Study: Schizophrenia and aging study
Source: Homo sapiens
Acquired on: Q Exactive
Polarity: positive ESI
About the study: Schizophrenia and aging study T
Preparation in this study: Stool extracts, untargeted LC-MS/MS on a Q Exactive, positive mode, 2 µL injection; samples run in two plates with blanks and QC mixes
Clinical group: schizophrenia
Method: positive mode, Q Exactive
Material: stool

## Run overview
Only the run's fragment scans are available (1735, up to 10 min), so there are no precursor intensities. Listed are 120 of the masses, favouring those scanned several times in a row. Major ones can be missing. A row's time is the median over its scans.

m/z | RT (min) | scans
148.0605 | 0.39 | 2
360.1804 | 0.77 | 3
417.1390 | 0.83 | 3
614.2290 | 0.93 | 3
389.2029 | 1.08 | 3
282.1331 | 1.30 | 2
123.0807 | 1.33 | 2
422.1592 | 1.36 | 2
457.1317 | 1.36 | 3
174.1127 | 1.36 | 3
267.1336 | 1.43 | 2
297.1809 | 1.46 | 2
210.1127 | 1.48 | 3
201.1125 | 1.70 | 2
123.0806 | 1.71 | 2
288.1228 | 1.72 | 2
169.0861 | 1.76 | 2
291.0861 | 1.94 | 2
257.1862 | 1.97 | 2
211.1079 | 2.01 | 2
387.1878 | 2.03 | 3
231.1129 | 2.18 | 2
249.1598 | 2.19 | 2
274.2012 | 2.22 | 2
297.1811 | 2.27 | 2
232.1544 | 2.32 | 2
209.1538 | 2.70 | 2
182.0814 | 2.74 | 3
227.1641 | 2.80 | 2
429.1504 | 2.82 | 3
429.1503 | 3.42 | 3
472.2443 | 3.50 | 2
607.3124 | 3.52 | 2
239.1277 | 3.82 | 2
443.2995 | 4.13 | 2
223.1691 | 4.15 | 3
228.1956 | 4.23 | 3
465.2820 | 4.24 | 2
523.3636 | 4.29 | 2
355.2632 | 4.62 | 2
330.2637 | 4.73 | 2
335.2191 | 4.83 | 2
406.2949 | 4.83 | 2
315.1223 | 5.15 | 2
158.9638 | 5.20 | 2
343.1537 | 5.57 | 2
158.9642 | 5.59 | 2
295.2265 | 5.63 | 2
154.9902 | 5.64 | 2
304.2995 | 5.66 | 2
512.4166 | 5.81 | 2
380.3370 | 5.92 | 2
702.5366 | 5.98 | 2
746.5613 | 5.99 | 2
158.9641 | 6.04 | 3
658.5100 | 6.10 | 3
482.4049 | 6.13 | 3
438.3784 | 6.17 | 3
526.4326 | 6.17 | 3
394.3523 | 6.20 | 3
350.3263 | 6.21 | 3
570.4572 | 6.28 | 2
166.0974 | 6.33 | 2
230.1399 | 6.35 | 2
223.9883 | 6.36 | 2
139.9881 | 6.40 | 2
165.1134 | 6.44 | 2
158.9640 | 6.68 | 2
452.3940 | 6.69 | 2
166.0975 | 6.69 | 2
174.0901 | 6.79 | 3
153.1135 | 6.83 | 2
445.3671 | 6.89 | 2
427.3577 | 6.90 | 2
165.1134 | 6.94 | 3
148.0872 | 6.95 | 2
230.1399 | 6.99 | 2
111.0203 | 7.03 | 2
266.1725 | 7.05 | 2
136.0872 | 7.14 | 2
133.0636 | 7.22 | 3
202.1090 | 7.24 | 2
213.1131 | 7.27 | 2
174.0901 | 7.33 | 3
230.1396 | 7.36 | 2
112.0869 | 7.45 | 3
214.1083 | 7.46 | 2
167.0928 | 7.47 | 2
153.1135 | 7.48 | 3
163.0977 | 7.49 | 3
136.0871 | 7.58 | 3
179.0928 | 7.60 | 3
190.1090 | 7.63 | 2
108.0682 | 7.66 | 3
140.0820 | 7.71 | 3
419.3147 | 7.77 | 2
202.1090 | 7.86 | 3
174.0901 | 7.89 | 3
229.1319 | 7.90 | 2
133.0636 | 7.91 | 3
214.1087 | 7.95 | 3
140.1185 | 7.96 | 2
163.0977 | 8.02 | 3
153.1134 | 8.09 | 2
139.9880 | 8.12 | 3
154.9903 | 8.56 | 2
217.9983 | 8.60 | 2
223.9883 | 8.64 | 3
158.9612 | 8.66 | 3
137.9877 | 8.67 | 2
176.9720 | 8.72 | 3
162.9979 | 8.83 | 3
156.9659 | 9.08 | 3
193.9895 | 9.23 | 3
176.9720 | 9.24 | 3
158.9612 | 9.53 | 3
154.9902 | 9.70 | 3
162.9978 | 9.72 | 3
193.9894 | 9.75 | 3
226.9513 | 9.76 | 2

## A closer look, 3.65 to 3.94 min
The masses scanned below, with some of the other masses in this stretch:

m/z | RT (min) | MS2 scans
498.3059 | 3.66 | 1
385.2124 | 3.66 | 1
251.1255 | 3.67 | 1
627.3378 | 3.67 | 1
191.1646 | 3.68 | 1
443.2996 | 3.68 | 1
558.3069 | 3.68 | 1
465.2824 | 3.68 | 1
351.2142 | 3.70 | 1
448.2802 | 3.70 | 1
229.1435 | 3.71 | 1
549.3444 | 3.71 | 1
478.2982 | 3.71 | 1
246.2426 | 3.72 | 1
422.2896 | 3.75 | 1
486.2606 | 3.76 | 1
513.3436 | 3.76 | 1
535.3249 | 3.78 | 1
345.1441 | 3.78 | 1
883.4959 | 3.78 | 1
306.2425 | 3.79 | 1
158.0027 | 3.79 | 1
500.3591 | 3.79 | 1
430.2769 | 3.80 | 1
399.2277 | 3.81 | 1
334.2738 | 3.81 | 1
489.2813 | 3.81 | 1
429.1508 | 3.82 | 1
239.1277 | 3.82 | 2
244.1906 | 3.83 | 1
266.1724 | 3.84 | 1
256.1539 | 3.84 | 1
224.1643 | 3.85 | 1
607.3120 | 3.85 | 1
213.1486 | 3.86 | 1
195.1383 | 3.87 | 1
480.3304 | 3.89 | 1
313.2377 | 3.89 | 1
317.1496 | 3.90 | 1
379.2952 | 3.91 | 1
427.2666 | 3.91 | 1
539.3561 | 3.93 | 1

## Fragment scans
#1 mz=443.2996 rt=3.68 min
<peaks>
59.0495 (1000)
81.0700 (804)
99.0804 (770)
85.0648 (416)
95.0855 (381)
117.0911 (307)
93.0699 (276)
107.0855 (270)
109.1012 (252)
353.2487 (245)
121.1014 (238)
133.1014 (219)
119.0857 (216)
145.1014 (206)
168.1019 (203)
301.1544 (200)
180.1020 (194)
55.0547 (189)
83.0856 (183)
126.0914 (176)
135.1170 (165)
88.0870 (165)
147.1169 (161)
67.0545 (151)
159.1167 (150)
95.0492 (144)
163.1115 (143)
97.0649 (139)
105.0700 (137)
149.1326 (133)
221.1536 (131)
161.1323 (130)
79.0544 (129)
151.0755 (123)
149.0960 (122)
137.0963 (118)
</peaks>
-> The ion is C24H43O7+.
Annotated peaks: 55.0547 C4H7+; 59.0495 C3H7O+; 67.0545 C5H7+; 79.0544 C6H7+; 81.0700 C6H9+; 83.0856 C6H11+; 85.0648 C5H9O+; 93.0699 C7H9+; 95.0492 C6H7O+; 95.0855 C7H11+; 97.0649 C6H9O+; 99.0804 C6H11O+; 105.0700 C8H9+; 107.0855 C8H11+; 109.1012 C8H13+; 117.0911 C6H13O2+; 119.0857 C9H11+; 121.1014 C9H13+; 133.1014 C10H13+; 135.1170 C10H15+; 137.0963 C9H13O+; 145.1014 C11H13+; 147.1169 C11H15+; 149.0960 C10H13O+; 149.1326 C11H17+; 151.0755 C9H11O2+; 159.1167 C12H15+; 161.1323 C12H17+; 163.1115 C11H15O+; 221.1536 C14H21O2+; 353.2487 C24H33O2+

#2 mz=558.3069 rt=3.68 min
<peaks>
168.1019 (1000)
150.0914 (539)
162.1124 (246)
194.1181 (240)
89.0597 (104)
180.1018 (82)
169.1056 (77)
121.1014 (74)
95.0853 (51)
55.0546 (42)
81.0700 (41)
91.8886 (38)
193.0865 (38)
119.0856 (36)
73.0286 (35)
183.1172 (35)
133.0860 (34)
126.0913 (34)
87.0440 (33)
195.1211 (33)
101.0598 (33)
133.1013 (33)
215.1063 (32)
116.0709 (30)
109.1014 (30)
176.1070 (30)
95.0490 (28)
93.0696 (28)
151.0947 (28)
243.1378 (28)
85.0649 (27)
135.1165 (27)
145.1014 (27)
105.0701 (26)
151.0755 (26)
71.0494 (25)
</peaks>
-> Ranked ion formulas (unconfirmed): C31H44NO8+, score 0.69. If C31H44NO8+: fragment formulas: 194.1181 C11H16NO2+, 180.1018 C10H14NO2+, 168.1019 C9H14NO2+, 162.1124 C7H16NO3+, 150.0914 C9H12NO+, 121.1014 C9H13+, 95.0853 C7H11+, 81.0700 C6H9+, 55.0546 C4H7+. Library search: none.

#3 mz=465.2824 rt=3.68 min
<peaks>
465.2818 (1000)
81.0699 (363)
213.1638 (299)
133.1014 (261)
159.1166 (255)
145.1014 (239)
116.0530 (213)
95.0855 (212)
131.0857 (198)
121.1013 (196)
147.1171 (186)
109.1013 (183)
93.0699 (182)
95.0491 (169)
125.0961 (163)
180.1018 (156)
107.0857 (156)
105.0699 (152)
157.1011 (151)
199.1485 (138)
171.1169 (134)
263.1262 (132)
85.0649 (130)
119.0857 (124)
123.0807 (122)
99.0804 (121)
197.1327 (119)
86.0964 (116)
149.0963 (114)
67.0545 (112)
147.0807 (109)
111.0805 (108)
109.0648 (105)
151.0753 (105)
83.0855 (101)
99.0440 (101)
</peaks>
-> Low-mass fragments fit 171.1169 C13H15+, 159.1166 C12H15+, 157.1011 C12H13+, 149.0963 C10H13O+, 147.1171 C11H15+, 145.1014 C11H13+, 133.1014 C10H13+, 131.0857 C10H11+, 125.0961 C8H13O+, 123.0807 C8H11O+, 121.1013 C9H13+, 119.0857 C9H11+, 111.0805 C7H11O+, 109.1013 C8H13+, 109.0648 C7H9O+, 107.0857 C8H11+, 105.0699 C8H9+, 99.0804 C6H11O+, 99.0440 C5H7O2+, 95.0855 C7H11+, 95.0491 C6H7O+, 93.0699 C7H9+, 86.0964 C5H12N+, 85.0649 C5H9O+, 83.0855 C6H11+, 81.0699 C6H9+, 67.0545 C5H7+. Possible markers: 86.0964 (leucine or isoleucine immonium). Formula: undetermined. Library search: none.

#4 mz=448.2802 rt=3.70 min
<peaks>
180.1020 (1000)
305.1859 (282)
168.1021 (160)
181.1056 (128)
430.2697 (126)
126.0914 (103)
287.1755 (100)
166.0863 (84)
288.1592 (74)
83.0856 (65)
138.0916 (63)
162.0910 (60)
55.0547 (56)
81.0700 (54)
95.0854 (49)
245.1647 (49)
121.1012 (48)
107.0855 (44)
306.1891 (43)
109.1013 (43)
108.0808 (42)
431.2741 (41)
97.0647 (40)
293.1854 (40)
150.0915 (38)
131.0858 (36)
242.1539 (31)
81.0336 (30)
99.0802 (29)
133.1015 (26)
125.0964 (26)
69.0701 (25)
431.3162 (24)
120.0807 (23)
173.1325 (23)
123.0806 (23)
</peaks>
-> Best ion formula, uncertain: C24H38N3O5+.
Annotated peaks: 55.0547 C4H7+; 81.0700 C6H9+; 83.0856 C6H11+; 95.0854 C7H11+; 97.0647 C6H9O+; 107.0855 C8H11+; 108.0808 C7H10N+; 109.1013 C8H13+; 121.1012 C9H13+; 126.0914 C7H12NO+; 138.0916 C8H12NO+; 162.0910 C10H12NO+; 166.0863 C9H12NO2+; 168.1021 C9H14NO2+; 180.1020 C10H14NO2+; 245.1647 C15H21N2O+; 287.1755 C17H23N2O2+; 288.1592 C17H22NO3+; 293.1854 C16H25N2O3+; 305.1859 C17H25N2O3+; 430.2697 C24H36N3O4+ (loss of H2O)

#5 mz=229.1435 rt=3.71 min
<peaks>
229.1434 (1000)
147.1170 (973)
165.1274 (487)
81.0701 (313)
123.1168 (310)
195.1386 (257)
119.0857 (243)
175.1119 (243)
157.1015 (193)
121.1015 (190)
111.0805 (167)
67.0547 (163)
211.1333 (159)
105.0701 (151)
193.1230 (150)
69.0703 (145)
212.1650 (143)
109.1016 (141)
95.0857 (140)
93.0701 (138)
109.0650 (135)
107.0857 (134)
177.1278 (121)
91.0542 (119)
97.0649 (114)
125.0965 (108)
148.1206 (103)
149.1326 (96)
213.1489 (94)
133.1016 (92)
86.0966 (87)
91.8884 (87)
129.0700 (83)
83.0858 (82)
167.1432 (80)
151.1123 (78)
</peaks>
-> Level 3: C12H20O4 | [M+H]+ | FA 12:2;O2 or isomer. (fatty acid).
Annotated peaks: 67.0547 C5H7+; 69.0703 C5H9+; 81.0701 C6H9+; 83.0858 C6H11+; 91.0542 C7H7+; 93.0701 C7H9+; 95.0857 C7H11+; 97.0649 C6H9O+; 105.0701 C8H9+; 107.0857 C8H11+; 109.0650 C7H9O+; 109.1016 C8H13+; 119.0857 C9H11+; 121.1015 C9H13+; 123.1168 C9H15+; 129.0700 C10H9+; 133.1016 C10H13+; 147.1170 C11H15+; 157.1015 C12H13+; 165.1274 C11H17O+ (loss of CH2O2 + H2O); 175.1119 C12H15O+ (loss of 3 H2O); 193.1230 C12H17O2+ (loss of 2 H2O); 229.1434 C12H21O4+ precursor

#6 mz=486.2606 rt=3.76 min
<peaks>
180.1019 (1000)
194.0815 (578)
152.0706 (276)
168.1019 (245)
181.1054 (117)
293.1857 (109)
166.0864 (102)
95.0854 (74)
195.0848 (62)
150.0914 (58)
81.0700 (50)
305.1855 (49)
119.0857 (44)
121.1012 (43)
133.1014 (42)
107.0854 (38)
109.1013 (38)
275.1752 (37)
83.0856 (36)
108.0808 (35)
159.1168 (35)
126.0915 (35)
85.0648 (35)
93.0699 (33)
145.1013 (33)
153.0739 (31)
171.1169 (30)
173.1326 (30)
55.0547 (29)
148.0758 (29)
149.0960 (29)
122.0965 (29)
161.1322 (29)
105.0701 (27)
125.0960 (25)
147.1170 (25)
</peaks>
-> C26H36N3O6+; most likely C26H35N3O6 as [M+H]+. No structure assigned.
Annotated peaks: 81.0700 C6H9+; 95.0854 C7H11+; 119.0857 C9H11+; 121.1012 C9H13+; 133.1014 C10H13+; 150.0914 C9H12NO+; 152.0706 C8H10NO2+; 166.0864 C9H12NO2+; 168.1019 C9H14NO2+; 180.1019 C10H14NO2+; 194.0815 C10H12NO3+; 293.1857 C16H25N2O3+; 305.1855 C17H25N2O3+
Candidates for C26H35N3O6 [M+H]+, with the chance of each: 0.12 CCC1C(=O)NC(Cc2[nH]c(Cc3[nH]c(C=O)c(C)c3CCC(=O)O)c(CCC(=O)O)c2C)C1C (in silico); 0.88 something else

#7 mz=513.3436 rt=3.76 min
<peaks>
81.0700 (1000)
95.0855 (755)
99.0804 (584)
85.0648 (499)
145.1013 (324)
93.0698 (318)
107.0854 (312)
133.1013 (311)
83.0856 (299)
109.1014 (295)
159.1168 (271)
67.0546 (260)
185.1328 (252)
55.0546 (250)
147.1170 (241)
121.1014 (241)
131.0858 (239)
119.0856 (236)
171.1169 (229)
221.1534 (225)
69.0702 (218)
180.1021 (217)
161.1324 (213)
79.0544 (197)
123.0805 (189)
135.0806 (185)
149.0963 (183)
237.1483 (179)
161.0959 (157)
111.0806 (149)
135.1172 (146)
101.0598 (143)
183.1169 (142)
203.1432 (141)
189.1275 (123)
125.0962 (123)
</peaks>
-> The ion is C28H49O8+.
Annotated peaks: 55.0546 C4H7+; 67.0546 C5H7+; 69.0702 C5H9+; 79.0544 C6H7+; 81.0700 C6H9+; 83.0856 C6H11+; 85.0648 C5H9O+; 93.0698 C7H9+; 95.0855 C7H11+; 99.0804 C6H11O+; 101.0598 C5H9O2+; 107.0854 C8H11+; 109.1014 C8H13+; 111.0806 C7H11O+; 119.0856 C9H11+; 121.1014 C9H13+; 123.0805 C8H11O+; 125.0962 C8H13O+; 131.0858 C10H11+; 133.1013 C10H13+; 135.0806 C9H11O+; 135.1172 C10H15+; 145.1013 C11H13+; 147.1170 C11H15+; 149.0963 C10H13O+; 159.1168 C12H15+; 161.0959 C11H13O+; 161.1324 C12H17+; 171.1169 C13H15+; 183.1169 C14H15+; 185.1328 C14H17+; 189.1275 C13H17O+; 203.1432 C14H19O+; 221.1534 C14H21O2+; 237.1483 C14H21O3+

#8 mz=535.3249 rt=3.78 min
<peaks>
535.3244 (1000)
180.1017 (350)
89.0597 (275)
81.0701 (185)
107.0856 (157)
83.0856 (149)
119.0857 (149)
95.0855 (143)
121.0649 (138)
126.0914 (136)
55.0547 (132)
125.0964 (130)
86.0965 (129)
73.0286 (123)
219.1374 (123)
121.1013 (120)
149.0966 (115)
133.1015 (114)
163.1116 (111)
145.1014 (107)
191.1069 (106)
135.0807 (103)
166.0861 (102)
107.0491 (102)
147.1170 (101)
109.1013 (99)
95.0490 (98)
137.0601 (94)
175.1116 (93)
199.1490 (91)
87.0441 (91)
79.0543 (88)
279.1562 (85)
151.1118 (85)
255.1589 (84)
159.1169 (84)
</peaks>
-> Low-mass fragments fit 159.1169 C12H15+, 151.1118 C10H15O+, 149.0966 C10H13O+, 147.1170 C11H15+, 145.1014 C11H13+, 137.0601 C8H9O2+, 135.0807 C9H11O+, 133.1015 C10H13+, 126.0914 C7H12NO+, 125.0964 C8H13O+, 121.1013 C9H13+, 121.0649 C8H9O+, 119.0857 C9H11+, 109.1013 C8H13+, 107.0856 C8H11+, 107.0491 C7H7O+, 95.0855 C7H11+, 95.0490 C6H7O+, 89.0597 C4H9O2+, 87.0441 C4H7O2+, 86.0965 C5H12N+, 83.0856 C6H11+, 81.0701 C6H9+, 79.0543 C6H7+, 73.0286 C3H5O2+, 55.0547 C4H7+. Possible markers: 89.0597 (polyethylene glycol unit), 86.0965 (leucine or isoleucine immonium). Formula: undetermined. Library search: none.

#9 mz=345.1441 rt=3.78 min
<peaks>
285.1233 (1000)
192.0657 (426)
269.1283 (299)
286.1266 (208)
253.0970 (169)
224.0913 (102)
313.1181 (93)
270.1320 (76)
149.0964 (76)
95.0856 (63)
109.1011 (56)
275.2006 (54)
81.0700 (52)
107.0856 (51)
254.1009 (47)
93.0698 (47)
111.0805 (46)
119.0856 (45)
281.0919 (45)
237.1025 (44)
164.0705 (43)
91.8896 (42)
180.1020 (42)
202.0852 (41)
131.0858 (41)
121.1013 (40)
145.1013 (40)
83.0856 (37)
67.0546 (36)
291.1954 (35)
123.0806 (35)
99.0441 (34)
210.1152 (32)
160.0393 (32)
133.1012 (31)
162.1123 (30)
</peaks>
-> C18H21N2O5+; most likely C18H20N2O5 as [M+H]+. No structure assigned.
Annotated peaks: 81.0700 C6H9+; 93.0698 C7H9+; 95.0856 C7H11+; 107.0856 C8H11+; 109.1011 C8H13+; 111.0805 C7H11O+; 119.0856 C9H11+; 131.0858 C10H11+; 149.0964 C10H13O+; 164.0705 C9H10NO2+; 180.1020 C10H14NO2+; 192.0657 C10H10NO3+; 224.0913 C11H14NO4+; 237.1025 C15H13N2O+; 253.0970 C15H13N2O2+ (loss of C3H8O3); 269.1283 C16H17N2O2+ (loss of C2H4O3); 281.0919 C16H13N2O3+; 285.1233 C16H17N2O3+ (loss of C2H4O2); 313.1181 C17H17N2O4+ (loss of CH4O)
Candidates for C18H20N2O5 [M+H]+, with the chance of each: 0.11 COC(=O)C1=C(C)N=C(C)C(C(=O)OC)C1c1ccccc1NC=O (in silico); 0.89 something else

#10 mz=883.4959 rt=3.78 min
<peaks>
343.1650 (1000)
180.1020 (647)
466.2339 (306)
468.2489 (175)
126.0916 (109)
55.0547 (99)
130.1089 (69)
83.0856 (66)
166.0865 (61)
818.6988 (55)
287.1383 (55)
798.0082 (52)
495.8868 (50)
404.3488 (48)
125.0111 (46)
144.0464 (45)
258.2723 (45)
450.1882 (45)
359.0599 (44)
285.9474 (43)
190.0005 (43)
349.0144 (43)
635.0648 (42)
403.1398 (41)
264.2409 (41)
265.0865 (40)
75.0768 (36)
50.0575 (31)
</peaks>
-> Low-mass fragments fit 126.0916 C7H12NO+, 83.0856 C6H11+, 55.0547 C4H7+. Formula: undetermined. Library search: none.

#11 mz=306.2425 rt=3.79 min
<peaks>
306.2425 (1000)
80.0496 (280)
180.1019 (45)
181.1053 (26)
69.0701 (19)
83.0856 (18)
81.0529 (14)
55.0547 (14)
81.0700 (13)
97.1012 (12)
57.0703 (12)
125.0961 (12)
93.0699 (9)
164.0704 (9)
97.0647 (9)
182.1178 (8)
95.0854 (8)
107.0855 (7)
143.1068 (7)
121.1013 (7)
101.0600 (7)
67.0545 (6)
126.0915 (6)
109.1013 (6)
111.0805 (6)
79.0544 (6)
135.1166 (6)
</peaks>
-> The ion is C19H32NO2+.
Annotated peaks: 55.0547 C4H7+; 57.0703 C4H9+; 69.0701 C5H9+; 80.0496 C5H6N+; 81.0700 C6H9+; 83.0856 C6H11+; 97.1012 C7H13+; 125.0961 C8H13O+; 180.1019 C10H14NO2+; 306.2425 C19H32NO2+ precursor
Candidates for C19H32NO2 [M]+, with the chance of each: 0.27 14-pyridin-1-ium-1-yltetradecanoic acid, O=C(O)CCCCCCCCCCCCC[n+]1ccccc1; 0.73 something else

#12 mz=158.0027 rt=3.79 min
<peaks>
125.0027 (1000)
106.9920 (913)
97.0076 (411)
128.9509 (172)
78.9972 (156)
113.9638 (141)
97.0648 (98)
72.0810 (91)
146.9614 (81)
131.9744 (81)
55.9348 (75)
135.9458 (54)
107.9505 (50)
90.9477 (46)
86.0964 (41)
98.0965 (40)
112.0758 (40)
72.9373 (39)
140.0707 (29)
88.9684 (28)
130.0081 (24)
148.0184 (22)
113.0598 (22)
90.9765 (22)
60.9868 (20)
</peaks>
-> Formula: undetermined. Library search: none.

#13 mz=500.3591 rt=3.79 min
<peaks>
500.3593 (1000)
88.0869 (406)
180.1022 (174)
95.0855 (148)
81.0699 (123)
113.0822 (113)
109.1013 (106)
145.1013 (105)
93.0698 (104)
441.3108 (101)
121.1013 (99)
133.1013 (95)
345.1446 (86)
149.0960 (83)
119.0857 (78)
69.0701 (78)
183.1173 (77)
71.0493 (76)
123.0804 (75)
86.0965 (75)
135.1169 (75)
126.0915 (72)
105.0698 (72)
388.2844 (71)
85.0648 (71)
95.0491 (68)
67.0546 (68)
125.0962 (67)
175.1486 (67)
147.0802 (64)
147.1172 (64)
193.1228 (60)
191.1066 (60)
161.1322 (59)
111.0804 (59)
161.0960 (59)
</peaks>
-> Best ion formula, uncertain: C27H50NO7+. A better scan would help confirm this.
Annotated peaks: 67.0546 C5H7+; 69.0701 C5H9+; 71.0493 C4H7O+; 81.0699 C6H9+; 85.0648 C5H9O+; 93.0698 C7H9+; 95.0491 C6H7O+; 95.0855 C7H11+; 105.0698 C8H9+; 109.1013 C8H13+; 111.0804 C7H11O+; 119.0857 C9H11+; 121.1013 C9H13+; 123.0804 C8H11O+; 125.0962 C8H13O+; 133.1013 C10H13+; 135.1169 C10H15+; 145.1013 C11H13+; 147.0802 C10H11O+; 147.1172 C11H15+; 149.0960 C10H13O+; 161.0960 C11H13O+; 161.1322 C12H17+; 175.1486 C13H19+; 180.1022 C10H14NO2+; 183.1173 C14H15+; 191.1066 C12H15O2+; 193.1228 C12H17O2+; 388.2844 C24H38NO3+; 441.3108 C24H43NO6+•; 500.3593 C27H50NO7+ precursor

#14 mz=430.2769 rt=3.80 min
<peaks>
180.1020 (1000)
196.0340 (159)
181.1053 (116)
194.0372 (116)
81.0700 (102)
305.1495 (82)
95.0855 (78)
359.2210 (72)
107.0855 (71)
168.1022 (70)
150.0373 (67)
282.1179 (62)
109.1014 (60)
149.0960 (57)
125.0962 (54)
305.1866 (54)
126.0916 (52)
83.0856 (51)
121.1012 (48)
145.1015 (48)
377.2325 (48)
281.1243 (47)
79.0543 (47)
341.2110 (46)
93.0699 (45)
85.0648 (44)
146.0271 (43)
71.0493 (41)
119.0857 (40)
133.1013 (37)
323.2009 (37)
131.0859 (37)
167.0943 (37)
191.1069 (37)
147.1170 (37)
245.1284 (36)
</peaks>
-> Low-mass fragments fit 149.0960 C10H13O+, 126.0916 C7H12NO+, 125.0962 C8H13O+, 109.1014 C8H13+, 107.0855 C8H11+, 95.0855 C7H11+, 83.0856 C6H11+, 81.0700 C6H9+. Ranked ion formulas (unconfirmed): C26H40NO2S+, score 0.09. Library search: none.

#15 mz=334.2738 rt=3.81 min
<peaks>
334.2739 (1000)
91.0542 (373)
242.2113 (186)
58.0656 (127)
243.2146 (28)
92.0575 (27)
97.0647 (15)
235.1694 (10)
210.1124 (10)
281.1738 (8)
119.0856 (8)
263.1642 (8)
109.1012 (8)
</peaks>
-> C21H36NO2+; most likely C21H36NO2 as [M]+. No structure assigned. Likely class: Benzene and substituted derivatives.
Annotated peaks: 58.0656 C3H8N+; 91.0542 C7H7+; 97.0647 C6H9O+; 242.2113 C14H28NO2+ (loss of C7H8); 334.2739 C21H36NO2+ precursor
Candidates for C21H36NO2 [M]+, with the chance of each: 0.20 C[N+](C)(CCCCCCCCCCCC(=O)O)Cc1ccccc1 (in silico); 0.80 something else

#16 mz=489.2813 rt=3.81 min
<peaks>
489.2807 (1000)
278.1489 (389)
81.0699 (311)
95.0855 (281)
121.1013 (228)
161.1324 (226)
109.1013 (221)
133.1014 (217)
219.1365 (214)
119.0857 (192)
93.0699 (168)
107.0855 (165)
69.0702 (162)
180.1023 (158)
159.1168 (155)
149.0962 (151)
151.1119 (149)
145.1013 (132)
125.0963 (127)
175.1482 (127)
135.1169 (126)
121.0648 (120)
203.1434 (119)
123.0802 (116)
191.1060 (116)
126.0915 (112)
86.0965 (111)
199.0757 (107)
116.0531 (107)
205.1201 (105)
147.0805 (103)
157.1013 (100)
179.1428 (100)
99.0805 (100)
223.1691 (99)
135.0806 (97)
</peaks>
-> Low-mass fragments fit 161.1324 C12H17+, 159.1168 C12H15+, 157.1013 C12H13+, 151.1119 C10H15O+, 149.0962 C10H13O+, 145.1013 C11H13+, 135.1169 C10H15+, 135.0806 C9H11O+, 133.1014 C10H13+, 126.0915 C7H12NO+, 125.0963 C8H13O+, 121.1013 C9H13+, 121.0648 C8H9O+, 119.0857 C9H11+, 109.1013 C8H13+, 107.0855 C8H11+, 99.0805 C6H11O+, 95.0855 C7H11+, 93.0699 C7H9+, 86.0965 C5H12N+, 81.0699 C6H9+, 69.0702 C5H9+. Possible markers: 86.0965 (leucine or isoleucine immonium). Formula: undetermined. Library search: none.

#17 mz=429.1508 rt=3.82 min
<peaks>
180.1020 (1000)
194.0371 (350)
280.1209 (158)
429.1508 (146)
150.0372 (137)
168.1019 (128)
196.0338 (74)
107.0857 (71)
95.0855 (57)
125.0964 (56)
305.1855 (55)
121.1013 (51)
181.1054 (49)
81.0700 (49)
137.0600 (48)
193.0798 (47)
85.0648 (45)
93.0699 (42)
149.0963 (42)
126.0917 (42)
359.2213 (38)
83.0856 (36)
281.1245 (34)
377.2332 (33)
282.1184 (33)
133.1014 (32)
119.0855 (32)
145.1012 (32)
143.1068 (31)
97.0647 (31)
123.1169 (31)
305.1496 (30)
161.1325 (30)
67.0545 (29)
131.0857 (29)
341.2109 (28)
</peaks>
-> Tentatively CSc1ccccc1C(=N)N1CCN(CCc2cc3c(cc2Cl)NC(=O)C3)CC1 or a related isomer (C22H25ClN4OS, [M+H]+). A better scan would help confirm this.
Annotated peaks: 81.0700 C6H9+; 85.0648 C5H9O+; 93.0699 C7H9+; 95.0855 C7H11+; 107.0857 C8H11+; 121.1013 C9H13+; 125.0964 C8H13O+; 126.0917 C7H12NO+; 149.0963 C10H13O+; 150.0372 C8H8NS+; 193.0798 C10H13N2S+; 194.0371 C10H9ClNO+; 280.1209 C14H19ClN3O+; 429.1508 C22H26ClN4OS+ precursor
Candidates for C22H25ClN4OS [M+H]+, with the chance of each: 0.28 CSc1ccccc1C(=N)N1CCN(CCc2cc3c(cc2Cl)NC(=O)C3)CC1; 0.72 something else

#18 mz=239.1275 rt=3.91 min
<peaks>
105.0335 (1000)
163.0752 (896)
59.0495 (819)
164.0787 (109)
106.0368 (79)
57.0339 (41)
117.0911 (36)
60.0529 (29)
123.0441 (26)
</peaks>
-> C13H19O4+; most likely C13H18O4 as [M+H]+. No structure assigned. Likely class: Benzene and substituted derivatives.
Annotated peaks: 57.0339 C3H5O+; 59.0495 C3H7O+; 105.0335 C7H5O+; 163.0752 C10H11O2+ (loss of C3H8O2)
Candidates for C13H18O4 [M+H]+, with the chance of each: 0.05 1-(1-hydroxypropan-2-yloxy)propan-2-yl benzoate, CC(CO)OCC(C)OC(=O)c1ccccc1; 0.04 3-(3-hydroxypropoxy)propyl benzoate, O=C(OCCCOCCCO)c1ccccc1; 0.03 1-(2-hydroxypropoxy)propan-2-yl benzoate, CC(O)COCC(C)OC(=O)c1ccccc1; 0.88 something else

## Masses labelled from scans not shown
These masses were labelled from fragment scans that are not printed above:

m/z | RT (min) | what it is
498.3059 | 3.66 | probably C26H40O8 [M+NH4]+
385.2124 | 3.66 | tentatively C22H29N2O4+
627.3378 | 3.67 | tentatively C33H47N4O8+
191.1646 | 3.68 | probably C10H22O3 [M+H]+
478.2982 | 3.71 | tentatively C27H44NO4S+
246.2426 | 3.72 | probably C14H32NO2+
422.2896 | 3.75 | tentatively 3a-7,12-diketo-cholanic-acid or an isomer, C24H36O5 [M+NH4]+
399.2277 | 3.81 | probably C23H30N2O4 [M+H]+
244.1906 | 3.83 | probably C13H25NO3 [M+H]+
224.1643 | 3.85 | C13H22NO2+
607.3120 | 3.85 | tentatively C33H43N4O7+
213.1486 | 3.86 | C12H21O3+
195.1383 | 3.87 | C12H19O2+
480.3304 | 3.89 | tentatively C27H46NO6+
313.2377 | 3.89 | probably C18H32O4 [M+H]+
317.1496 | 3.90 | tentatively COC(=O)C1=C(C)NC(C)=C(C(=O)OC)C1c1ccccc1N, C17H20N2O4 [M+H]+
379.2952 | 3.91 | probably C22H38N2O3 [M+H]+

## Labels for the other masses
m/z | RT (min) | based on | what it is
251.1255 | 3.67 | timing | probably [M+Na]+ of the molecule that gives 229.1435 (tentatively FA 12:2;O2 or an isomer)
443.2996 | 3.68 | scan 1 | C24H43O7+
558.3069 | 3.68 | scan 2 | not assigned
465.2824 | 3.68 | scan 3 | not assigned
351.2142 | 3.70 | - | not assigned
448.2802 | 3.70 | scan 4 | tentatively C24H38N3O5+
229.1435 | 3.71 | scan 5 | tentatively FA 12:2;O2 or an isomer, C12H20O4 [M+H]+
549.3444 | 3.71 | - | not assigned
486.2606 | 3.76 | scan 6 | probably C26H35N3O6 [M+H]+
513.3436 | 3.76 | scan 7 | C28H49O8+
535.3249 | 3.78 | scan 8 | not assigned
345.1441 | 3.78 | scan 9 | probably C18H20N2O5 [M+H]+
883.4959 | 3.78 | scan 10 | not assigned
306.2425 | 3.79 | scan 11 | C19H32NO2+
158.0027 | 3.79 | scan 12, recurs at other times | not assigned (perhaps background, or a peak's tail)
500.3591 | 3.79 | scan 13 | tentatively C27H50NO7+
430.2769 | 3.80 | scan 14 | not assigned
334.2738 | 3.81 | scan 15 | probably C21H36NO2 [M]+
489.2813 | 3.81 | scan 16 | not assigned
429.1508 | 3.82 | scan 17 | tentatively CSc1ccccc1C(=N)N1CCN(CCc2cc3c(cc2Cl)NC(=O)C3)CC1 or an isomer, C22H25ClN4OS [M+H]+
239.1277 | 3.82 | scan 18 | probably C13H18O4 [M+H]+
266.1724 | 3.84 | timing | probably [M+Na]+ of the molecule that gives 244.1906 (C13H25NO3)
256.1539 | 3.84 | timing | probably [M+NH4]+ of the molecule that gives 239.1277 (C13H18O4)
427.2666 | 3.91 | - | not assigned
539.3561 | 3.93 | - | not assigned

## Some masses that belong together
- At 3.71 min, 2 masses probably come from one molecule, tentatively FA 12:2;O2 or an isomer (C12H20O4): 229.1435 [M+H]+ and 251.1255 [M+Na]+.
- At 3.82 min, 2 masses probably come from one molecule, C13H18O4: 239.1277 [M+H]+ and 256.1539 [M+NH4]+.
- At 3.83 min, 2 masses probably come from one molecule, C13H25NO3: 244.1906 [M+H]+ and 266.1724 [M+Na]+.